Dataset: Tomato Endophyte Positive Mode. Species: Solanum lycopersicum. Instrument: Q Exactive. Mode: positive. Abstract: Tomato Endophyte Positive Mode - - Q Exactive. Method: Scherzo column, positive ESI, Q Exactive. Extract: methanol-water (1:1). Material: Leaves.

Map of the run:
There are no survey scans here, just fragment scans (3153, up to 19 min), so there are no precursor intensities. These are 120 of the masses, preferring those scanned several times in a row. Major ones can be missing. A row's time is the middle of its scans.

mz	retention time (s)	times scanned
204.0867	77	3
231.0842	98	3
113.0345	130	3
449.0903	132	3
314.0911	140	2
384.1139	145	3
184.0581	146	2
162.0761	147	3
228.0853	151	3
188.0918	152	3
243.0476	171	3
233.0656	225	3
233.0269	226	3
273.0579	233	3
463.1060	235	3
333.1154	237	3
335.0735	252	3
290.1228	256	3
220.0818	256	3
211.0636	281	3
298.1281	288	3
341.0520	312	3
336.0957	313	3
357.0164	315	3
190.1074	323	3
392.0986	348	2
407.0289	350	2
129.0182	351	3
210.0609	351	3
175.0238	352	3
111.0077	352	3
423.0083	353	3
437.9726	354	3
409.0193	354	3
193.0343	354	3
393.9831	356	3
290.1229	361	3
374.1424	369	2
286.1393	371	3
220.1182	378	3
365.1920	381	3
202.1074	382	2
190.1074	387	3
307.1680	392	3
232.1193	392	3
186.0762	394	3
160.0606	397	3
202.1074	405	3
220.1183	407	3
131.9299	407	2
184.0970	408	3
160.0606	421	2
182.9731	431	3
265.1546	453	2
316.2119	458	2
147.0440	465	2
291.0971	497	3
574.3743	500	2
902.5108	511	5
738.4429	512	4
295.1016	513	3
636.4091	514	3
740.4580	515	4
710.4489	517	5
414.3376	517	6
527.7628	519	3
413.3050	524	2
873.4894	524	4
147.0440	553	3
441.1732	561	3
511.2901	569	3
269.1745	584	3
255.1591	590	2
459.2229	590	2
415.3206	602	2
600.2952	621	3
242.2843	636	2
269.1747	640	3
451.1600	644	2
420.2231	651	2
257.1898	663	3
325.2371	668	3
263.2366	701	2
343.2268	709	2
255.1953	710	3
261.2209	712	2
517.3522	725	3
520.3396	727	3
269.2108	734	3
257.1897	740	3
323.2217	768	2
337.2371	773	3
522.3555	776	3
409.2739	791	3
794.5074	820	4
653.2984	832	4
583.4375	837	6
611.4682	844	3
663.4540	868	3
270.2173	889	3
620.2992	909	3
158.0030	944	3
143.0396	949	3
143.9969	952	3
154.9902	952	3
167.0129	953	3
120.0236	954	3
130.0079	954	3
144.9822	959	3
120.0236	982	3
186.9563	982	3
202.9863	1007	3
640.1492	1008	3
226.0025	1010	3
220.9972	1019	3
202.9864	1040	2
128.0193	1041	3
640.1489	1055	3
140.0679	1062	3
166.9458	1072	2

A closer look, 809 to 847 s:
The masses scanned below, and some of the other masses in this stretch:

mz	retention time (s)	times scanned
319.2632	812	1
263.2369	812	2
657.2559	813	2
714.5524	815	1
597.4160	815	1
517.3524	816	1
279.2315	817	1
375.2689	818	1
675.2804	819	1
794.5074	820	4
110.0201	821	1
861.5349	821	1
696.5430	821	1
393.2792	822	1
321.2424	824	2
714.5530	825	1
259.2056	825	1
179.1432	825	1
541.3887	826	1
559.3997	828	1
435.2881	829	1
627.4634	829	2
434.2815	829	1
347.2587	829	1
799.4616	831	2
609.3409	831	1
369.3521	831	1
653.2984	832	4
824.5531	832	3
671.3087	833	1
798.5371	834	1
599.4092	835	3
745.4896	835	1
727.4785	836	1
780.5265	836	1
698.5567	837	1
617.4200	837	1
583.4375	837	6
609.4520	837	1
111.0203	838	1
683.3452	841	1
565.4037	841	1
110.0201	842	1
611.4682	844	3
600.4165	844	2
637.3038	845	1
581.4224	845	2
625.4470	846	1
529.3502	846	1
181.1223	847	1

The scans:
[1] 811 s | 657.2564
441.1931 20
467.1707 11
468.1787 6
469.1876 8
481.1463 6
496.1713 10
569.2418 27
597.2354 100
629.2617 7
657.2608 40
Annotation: Likely formula C35H36N4O9 ([M+H]+, ion C35H37N4O9+). Likely class: Tetrapyrroles and derivatives.
Assigned peaks:
657.2608 C35H37N4O9+ (precursor)
629.2617 C34H37N4O8+
597.2354 C33H33N4O7+
496.1713 C25H26N3O8+
441.1931 C26H25N4O3+

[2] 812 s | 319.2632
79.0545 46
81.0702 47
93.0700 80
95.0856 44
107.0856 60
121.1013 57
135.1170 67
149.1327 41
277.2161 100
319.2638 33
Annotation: The ion is C21H35O2+.
Assigned peaks:
319.2638 C21H35O2+ (precursor)
277.2161 C18H29O2+
149.1327 C11H17+
135.1170 C10H15+
121.1013 C9H13+
107.0856 C8H11+
95.0856 C7H11+
93.0700 C7H9+
81.0702 C6H9+
79.0545 C6H7+

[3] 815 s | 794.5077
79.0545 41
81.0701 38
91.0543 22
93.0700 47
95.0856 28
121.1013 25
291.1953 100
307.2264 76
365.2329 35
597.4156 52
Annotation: Likely formula C43H68O12 ([M+NH4]+, ion C43H72NO12+).
Assigned peaks:
597.4156 C37H57O6+
365.2329 C21H33O5+
307.2264 C19H31O3+
291.1953 C18H27O3+
121.1013 C9H13+
95.0856 C7H11+
93.0700 C7H9+
91.0543 C7H7+
81.0701 C6H9+
79.0545 C6H7+

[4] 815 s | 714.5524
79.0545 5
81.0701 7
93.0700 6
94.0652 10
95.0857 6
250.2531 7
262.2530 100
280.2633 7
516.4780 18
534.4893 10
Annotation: A weak lead: HexCer 34:2;O3, C40H75NO9, [M+H]+.
Assigned peaks:
534.4893 C34H64NO3+
516.4780 C34H62NO2+
280.2633 C18H34NO+
262.2530 C18H32N+
250.2531 C17H32N+
95.0857 C7H11+
94.0652 C6H8N+
93.0700 C7H9+
81.0701 C6H9+
79.0545 C6H7+

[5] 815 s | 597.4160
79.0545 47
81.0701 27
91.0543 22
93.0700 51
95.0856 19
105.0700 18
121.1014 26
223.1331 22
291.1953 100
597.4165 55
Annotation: Ion formula probably C37H57O6+.
Assigned peaks:
597.4165 C37H57O6+ (precursor)
291.1953 C18H27O3+
223.1331 C13H19O3+
121.1014 C9H13+
105.0700 C8H9+
95.0856 C7H11+
93.0700 C7H9+
91.0543 C7H7+
81.0701 C6H9+
79.0545 C6H7+

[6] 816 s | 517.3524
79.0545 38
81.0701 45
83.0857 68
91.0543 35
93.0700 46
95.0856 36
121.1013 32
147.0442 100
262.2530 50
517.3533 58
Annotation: The ion is C31H49O6+.
Assigned peaks:
517.3533 C31H49O6+ (precursor)
147.0442 C9H7O2+
121.1013 C9H13+
95.0856 C7H11+
93.0700 C7H9+
91.0543 C7H7+
83.0857 C6H11+
81.0701 C6H9+
79.0545 C6H7+

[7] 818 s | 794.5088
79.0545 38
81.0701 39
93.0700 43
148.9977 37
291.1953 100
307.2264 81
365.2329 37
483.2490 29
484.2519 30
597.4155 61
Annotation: Likely formula C43H68O12 ([M+NH4]+, ion C43H72NO12+).
Assigned peaks:
597.4155 C37H57O6+
365.2329 C21H33O5+
307.2264 C19H31O3+
291.1953 C18H27O3+
93.0700 C7H9+
81.0701 C6H9+
79.0545 C6H7+

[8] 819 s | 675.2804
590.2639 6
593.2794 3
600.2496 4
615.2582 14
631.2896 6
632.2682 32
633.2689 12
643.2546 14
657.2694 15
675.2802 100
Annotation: Likely formula C37H40N4O7 ([M+Na]+, ion C37H40N4NaO7+). Likely class: Tetrapyrroles and derivatives. This ion alone may not settle the call.
Assigned peaks:
675.2802 C37H40N4NaO7+ (precursor)
657.2694 C37H38N4NaO6+
643.2546 C36H36N4NaO6+
631.2896 C36H40N4NaO5+
615.2582 C35H36N4NaO5+

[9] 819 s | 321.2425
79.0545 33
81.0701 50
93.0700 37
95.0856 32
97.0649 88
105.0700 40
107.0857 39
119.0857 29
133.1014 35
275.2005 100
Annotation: A weak lead: FA 18:4;O ethyl ester, C20H32O3, [M+H]+.
Assigned peaks:
275.2005 C18H27O2+
133.1014 C10H13+
119.0857 C9H11+
107.0857 C8H11+
105.0700 C8H9+
97.0649 C6H9O+
95.0856 C7H11+
93.0700 C7H9+
81.0701 C6H9+
79.0545 C6H7+

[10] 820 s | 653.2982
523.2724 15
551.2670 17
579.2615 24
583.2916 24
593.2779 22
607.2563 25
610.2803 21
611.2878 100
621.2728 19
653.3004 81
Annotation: Likely formula C37H40N4O7 ([M+H]+, ion C37H41N4O7+).
Assigned peaks:
653.3004 C37H41N4O7+ (precursor)
621.2728 C36H37N4O6+
611.2878 C35H39N4O6+
607.2563 C35H35N4O6+
583.2916 C34H39N4O5+
579.2615 C34H35N4O5+

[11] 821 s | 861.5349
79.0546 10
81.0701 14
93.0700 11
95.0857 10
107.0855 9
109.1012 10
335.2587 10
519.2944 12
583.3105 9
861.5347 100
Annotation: Ion formula probably C46H78NaO13+. A better scan would help confirm this.
Assigned peaks:
861.5347 C46H78NaO13+ (precursor)
335.2587 C21H35O3+
109.1012 C8H13+
107.0855 C8H11+
95.0857 C7H11+
93.0700 C7H9+
81.0701 C6H9+
79.0546 C6H7+

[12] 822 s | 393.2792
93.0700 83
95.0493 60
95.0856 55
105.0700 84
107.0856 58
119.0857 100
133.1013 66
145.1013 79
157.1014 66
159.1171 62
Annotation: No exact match. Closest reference: 21,21-O-dihydroophiobolin G, CC(C)=CC=CC(C)C1CCC2(C)CC3C(C)=CC(=O)C3C(CO)=CCC12 ([M+H-H2O]+ 351.2682), shifted by +42.0106 (+C2H2O). Ion formula C27H37O2+. The formula is firmer than the structure.
Assigned peaks:
159.1171 C12H15+
157.1014 C12H13+
145.1013 C11H13+
133.1013 C10H13+
119.0857 C9H11+
107.0856 C8H11+
105.0700 C8H9+
95.0856 C7H11+
95.0493 C6H7O+
93.0700 C7H9+

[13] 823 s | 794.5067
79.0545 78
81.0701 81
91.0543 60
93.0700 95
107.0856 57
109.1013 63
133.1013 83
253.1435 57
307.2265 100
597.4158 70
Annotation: Likely formula C43H68O12 ([M+NH4]+, ion C43H72NO12+). A better scan would help confirm this.
Assigned peaks:
597.4158 C37H57O6+
307.2265 C19H31O3+
253.1435 C14H21O4+
133.1013 C10H13+
109.1013 C8H13+
107.0856 C8H11+
93.0700 C7H9+
91.0543 C7H7+
81.0701 C6H9+
79.0545 C6H7+

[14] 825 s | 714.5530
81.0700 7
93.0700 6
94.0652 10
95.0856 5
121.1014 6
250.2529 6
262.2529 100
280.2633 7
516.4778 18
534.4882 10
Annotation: A weak lead: HexCer 34:2;O3, C40H75NO9, [M+H]+.
Assigned peaks:
534.4882 C34H64NO3+
516.4778 C34H62NO2+
280.2633 C18H34NO+
262.2529 C18H32N+
250.2529 C17H32N+
121.1014 C9H13+
95.0856 C7H11+
94.0652 C6H8N+
93.0700 C7H9+
81.0700 C6H9+

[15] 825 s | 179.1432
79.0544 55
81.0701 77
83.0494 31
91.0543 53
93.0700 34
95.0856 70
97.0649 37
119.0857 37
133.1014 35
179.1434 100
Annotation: The ion is C12H19O+.
Assigned peaks:
179.1434 C12H19O+ (precursor)
133.1014 C10H13+
119.0857 C9H11+
97.0649 C6H9O+
95.0856 C7H11+
93.0700 C7H9+
91.0543 C7H7+
83.0494 C5H7O+
81.0701 C6H9+
79.0544 C6H7+

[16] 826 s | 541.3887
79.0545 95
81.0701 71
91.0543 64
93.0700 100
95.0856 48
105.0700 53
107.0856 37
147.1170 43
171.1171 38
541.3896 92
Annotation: The ion is C34H53O5+.
Assigned peaks:
541.3896 C34H53O5+ (precursor)
171.1171 C13H15+
147.1170 C11H15+
107.0856 C8H11+
105.0700 C8H9+
95.0856 C7H11+
93.0700 C7H9+
91.0543 C7H7+
81.0701 C6H9+
79.0545 C6H7+

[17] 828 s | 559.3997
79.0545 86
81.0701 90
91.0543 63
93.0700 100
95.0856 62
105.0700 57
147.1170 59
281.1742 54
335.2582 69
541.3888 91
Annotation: Ion formula probably C34H55O6+.
Assigned peaks:
541.3888 C34H53O5+
335.2582 C21H35O3+
281.1742 C16H25O4+
147.1170 C11H15+
105.0700 C8H9+
95.0856 C7H11+
93.0700 C7H9+
91.0543 C7H7+
81.0701 C6H9+
79.0545 C6H7+

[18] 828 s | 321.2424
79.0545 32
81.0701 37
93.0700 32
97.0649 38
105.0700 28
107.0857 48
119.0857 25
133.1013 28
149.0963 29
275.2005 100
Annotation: A weak lead: FA 18:4;O ethyl ester, C20H32O3, [M+H]+.
Assigned peaks:
275.2005 C18H27O2+
149.0963 C10H13O+
133.1013 C10H13+
119.0857 C9H11+
107.0857 C8H11+
105.0700 C8H9+
97.0649 C6H9O+
93.0700 C7H9+
81.0701 C6H9+
79.0545 C6H7+

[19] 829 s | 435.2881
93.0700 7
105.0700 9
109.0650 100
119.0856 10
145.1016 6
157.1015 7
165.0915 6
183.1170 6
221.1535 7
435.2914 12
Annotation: The ion is C29H39O3+.
Assigned peaks:
435.2914 C29H39O3+ (precursor)
221.1535 C14H21O2+
183.1170 C14H15+
165.0915 C10H13O2+
157.1015 C12H13+
145.1016 C11H13+
119.0856 C9H11+
109.0650 C7H9O+
105.0700 C8H9+
93.0700 C7H9+

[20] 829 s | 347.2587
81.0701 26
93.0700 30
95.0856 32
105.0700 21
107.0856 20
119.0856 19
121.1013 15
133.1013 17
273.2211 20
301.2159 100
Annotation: The ion is C22H35O3+.
Assigned peaks:
301.2159 C20H29O2+
273.2211 C19H29O+
133.1013 C10H13+
121.1013 C9H13+
119.0856 C9H11+
107.0856 C8H11+
105.0700 C8H9+
95.0856 C7H11+
93.0700 C7H9+
81.0701 C6H9+

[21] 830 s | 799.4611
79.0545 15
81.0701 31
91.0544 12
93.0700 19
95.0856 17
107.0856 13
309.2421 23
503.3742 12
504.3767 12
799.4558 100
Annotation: By mass alone: 107.0856 C8H11+, 95.0856 C7H11+, 93.0700 C7H9+, 91.0544 C7H7+, 81.0701 C6H9+, 79.0545 C6H7+.

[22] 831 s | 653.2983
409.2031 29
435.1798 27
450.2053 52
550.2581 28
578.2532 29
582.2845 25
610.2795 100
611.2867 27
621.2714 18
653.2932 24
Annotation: Likely formula C37H40N4O7 ([M+H]+, ion C37H41N4O7+). A better scan would help confirm this.
Assigned peaks:
653.2932 C37H41N4O7+ (precursor)
621.2714 C36H37N4O6+
611.2867 C35H39N4O6+
582.2845 C36H40NO6+
578.2532 C36H36NO6+
550.2581 C35H36NO5+
435.1798 C26H27O6+
409.2031 C26H25N4O+

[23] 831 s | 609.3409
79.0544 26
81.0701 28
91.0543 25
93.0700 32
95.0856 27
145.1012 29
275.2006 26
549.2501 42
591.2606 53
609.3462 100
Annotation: By mass alone: 145.1012 C11H13+, 95.0856 C7H11+, 93.0700 C7H9+, 91.0543 C7H7+, 81.0701 C6H9+, 79.0544 C6H7+.

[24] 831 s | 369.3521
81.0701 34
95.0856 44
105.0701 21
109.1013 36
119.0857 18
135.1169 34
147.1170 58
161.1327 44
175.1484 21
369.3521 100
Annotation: The ion is C27H45+. Likely class: Steroids and steroid derivatives.
Assigned peaks:
369.3521 C27H45+ (precursor)
175.1484 C13H19+
161.1327 C12H17+
147.1170 C11H15+
135.1169 C10H15+
119.0857 C9H11+
109.1013 C8H13+
105.0701 C8H9+
95.0856 C7H11+
81.0701 C6H9+

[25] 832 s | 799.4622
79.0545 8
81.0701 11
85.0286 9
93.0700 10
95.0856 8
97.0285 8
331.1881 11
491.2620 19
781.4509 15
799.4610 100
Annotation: Neutral losses: H2O to 781.4509. By mass alone: 97.0285 C5H5O2+, 95.0856 C7H11+, 93.0700 C7H9+, 85.0286 C4H5O2+, 81.0701 C6H9+, 79.0545 C6H7+.

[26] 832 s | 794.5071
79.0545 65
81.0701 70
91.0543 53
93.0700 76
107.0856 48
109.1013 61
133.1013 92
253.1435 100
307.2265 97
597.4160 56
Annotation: By mass alone: 133.1013 C10H13+, 109.1013 C8H13+, 107.0856 C8H11+, 93.0700 C7H9+, 91.0543 C7H7+, 81.0701 C6H9+, 79.0545 C6H7+.

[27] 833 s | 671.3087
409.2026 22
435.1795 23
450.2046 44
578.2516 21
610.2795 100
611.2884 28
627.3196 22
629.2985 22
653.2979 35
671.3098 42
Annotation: Neutral losses: H2O to 653.2979, C2H2O to 629.2985, CO2 to 627.3196, C2H4O2 to 611.2884.

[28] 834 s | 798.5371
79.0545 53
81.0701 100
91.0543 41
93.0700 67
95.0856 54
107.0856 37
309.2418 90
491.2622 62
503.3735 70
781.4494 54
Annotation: By mass alone: 107.0856 C8H11+, 95.0856 C7H11+, 93.0700 C7H9+, 91.0543 C7H7+, 81.0701 C6H9+, 79.0545 C6H7+.

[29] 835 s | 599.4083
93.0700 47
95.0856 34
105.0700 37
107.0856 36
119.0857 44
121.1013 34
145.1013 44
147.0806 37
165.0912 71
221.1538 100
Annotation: Ion formula probably C40H55O4+.
Assigned peaks:
221.1538 C14H21O2+
165.0912 C10H13O2+
147.0806 C10H11O+
145.1013 C11H13+
121.1013 C9H13+
119.0857 C9H11+
107.0856 C8H11+
105.0700 C8H9+
95.0856 C7H11+
93.0700 C7H9+

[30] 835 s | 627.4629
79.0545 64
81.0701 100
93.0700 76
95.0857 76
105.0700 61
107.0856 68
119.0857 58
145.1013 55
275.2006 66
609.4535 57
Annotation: Ion formula probably C39H63O6+.
Assigned peaks:
609.4535 C39H61O5+
275.2006 C18H27O2+
145.1013 C11H13+
119.0857 C9H11+
107.0856 C8H11+
105.0700 C8H9+
95.0857 C7H11+
93.0700 C7H9+
81.0701 C6H9+
79.0545 C6H7+

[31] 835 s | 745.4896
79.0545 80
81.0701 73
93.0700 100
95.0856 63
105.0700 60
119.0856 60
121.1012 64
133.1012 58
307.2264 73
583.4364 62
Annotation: Tentative formulas, best first: C43H69O10+ 0.54. If right, neutral C43H68O10, [M+H]+. If C43H69O10+: assigned product ions: 583.4364 C37H59O5+, 307.2264 C19H31O3+, 133.1012 C10H13+, 121.1012 C9H13+, 119.0856 C9H11+, 105.0700 C8H9+, 95.0856 C7H11+, 93.0700 C7H9+, 81.0701 C6H9+, 79.0545 C6H7+. Neutral losses: C6H10O5 to 583.4364.

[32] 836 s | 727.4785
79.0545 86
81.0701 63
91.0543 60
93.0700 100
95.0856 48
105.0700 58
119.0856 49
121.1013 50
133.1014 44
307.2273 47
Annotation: Tentative formulas, best first: C43H67O9+ 0.79. If right, neutral C43H66O9, [M+H]+. If C43H67O9+: peaks explained: 307.2273 C19H31O3+, 133.1014 C10H13+, 121.1013 C9H13+, 119.0856 C9H11+, 105.0700 C8H9+, 95.0856 C7H11+, 93.0700 C7H9+, 91.0543 C7H7+, 81.0701 C6H9+, 79.0545 C6H7+.

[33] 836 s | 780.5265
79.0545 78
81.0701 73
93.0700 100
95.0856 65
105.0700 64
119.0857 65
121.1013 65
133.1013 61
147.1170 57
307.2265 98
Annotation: By mass alone: 147.1170 C11H15+, 133.1013 C10H13+, 121.1013 C9H13+, 119.0857 C9H11+, 105.0700 C8H9+, 95.0856 C7H11+, 93.0700 C7H9+, 81.0701 C6H9+, 79.0545 C6H7+.

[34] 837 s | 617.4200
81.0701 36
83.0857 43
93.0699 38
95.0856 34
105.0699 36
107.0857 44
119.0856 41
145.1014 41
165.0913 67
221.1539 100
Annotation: Likely formula C40H56O5 ([M+H]+, ion C40H57O5+). Likely class: Prenol lipids.
Assigned peaks:
221.1539 C14H21O2+
165.0913 C10H13O2+
145.1014 C11H13+
119.0856 C9H11+
107.0857 C8H11+
105.0699 C8H9+
95.0856 C7H11+
93.0699 C7H9+
83.0857 C6H11+
81.0701 C6H9+

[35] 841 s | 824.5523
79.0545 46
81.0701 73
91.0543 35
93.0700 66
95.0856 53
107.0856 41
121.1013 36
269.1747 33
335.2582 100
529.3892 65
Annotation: By mass alone: 121.1013 C9H13+, 107.0856 C8H11+, 95.0856 C7H11+, 93.0700 C7H9+, 91.0543 C7H7+, 81.0701 C6H9+, 79.0545 C6H7+.

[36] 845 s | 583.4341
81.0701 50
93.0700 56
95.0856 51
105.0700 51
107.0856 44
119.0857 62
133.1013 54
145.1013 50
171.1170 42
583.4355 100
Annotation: Tentative formulas, best first: C37H59O5+ 0.65. If C37H59O5+: assigned ions: 171.1170 C13H15+, 145.1013 C11H13+, 133.1013 C10H13+, 119.0857 C9H11+, 107.0856 C8H11+, 105.0700 C8H9+, 95.0856 C7H11+, 93.0700 C7H9+, 81.0701 C6H9+.

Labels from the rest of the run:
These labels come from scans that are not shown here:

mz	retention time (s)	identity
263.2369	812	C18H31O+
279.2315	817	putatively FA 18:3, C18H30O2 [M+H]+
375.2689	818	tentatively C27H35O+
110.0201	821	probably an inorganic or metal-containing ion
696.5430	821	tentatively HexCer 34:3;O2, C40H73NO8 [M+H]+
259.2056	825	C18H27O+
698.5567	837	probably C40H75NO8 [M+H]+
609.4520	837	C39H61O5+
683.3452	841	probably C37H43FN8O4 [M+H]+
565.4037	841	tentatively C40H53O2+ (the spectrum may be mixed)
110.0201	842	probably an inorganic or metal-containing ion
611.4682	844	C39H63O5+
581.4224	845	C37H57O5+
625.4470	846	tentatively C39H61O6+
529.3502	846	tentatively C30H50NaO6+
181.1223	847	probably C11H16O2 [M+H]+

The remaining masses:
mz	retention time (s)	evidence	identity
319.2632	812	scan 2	C21H35O2+
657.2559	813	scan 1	probably C35H36N4O9 [M+H]+
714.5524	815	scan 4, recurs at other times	tentatively HexCer 34:2;O3, C40H75NO9 [M+H]+ (perhaps background, or a peak's tail)
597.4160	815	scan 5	tentatively C37H57O6+
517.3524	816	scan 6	C31H49O6+
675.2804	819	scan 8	probably C37H40N4O7 [M+Na]+
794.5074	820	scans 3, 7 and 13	probably C43H68O12 [M+NH4]+
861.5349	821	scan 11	tentatively C46H78NaO13+
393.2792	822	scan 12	C27H37O2+
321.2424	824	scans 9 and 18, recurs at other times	tentatively FA 18:4;O ethyl ester, C20H32O3 [M+H]+ (perhaps background, or a peak's tail)
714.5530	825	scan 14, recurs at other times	tentatively HexCer 34:2;O3, C40H75NO9 [M+H]+ (perhaps background, or a peak's tail)
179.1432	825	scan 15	C12H19O+
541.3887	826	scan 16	C34H53O5+
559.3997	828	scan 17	tentatively C34H55O6+
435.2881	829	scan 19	C29H39O3+
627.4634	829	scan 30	tentatively C39H63O6+
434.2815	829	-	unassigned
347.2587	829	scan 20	C22H35O3+
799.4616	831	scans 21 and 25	unassigned
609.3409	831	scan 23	unassigned
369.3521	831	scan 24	C27H45+
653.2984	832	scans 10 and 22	probably C37H40N4O7 [M+H]+
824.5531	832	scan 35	unassigned
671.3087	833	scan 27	unassigned
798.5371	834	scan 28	unassigned
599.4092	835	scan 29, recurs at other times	tentatively C40H55O4+ (perhaps background, or a peak's tail)
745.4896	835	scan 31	unassigned
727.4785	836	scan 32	unassigned
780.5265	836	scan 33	unassigned
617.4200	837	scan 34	probably C40H56O5 [M+H]+
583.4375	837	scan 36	unassigned
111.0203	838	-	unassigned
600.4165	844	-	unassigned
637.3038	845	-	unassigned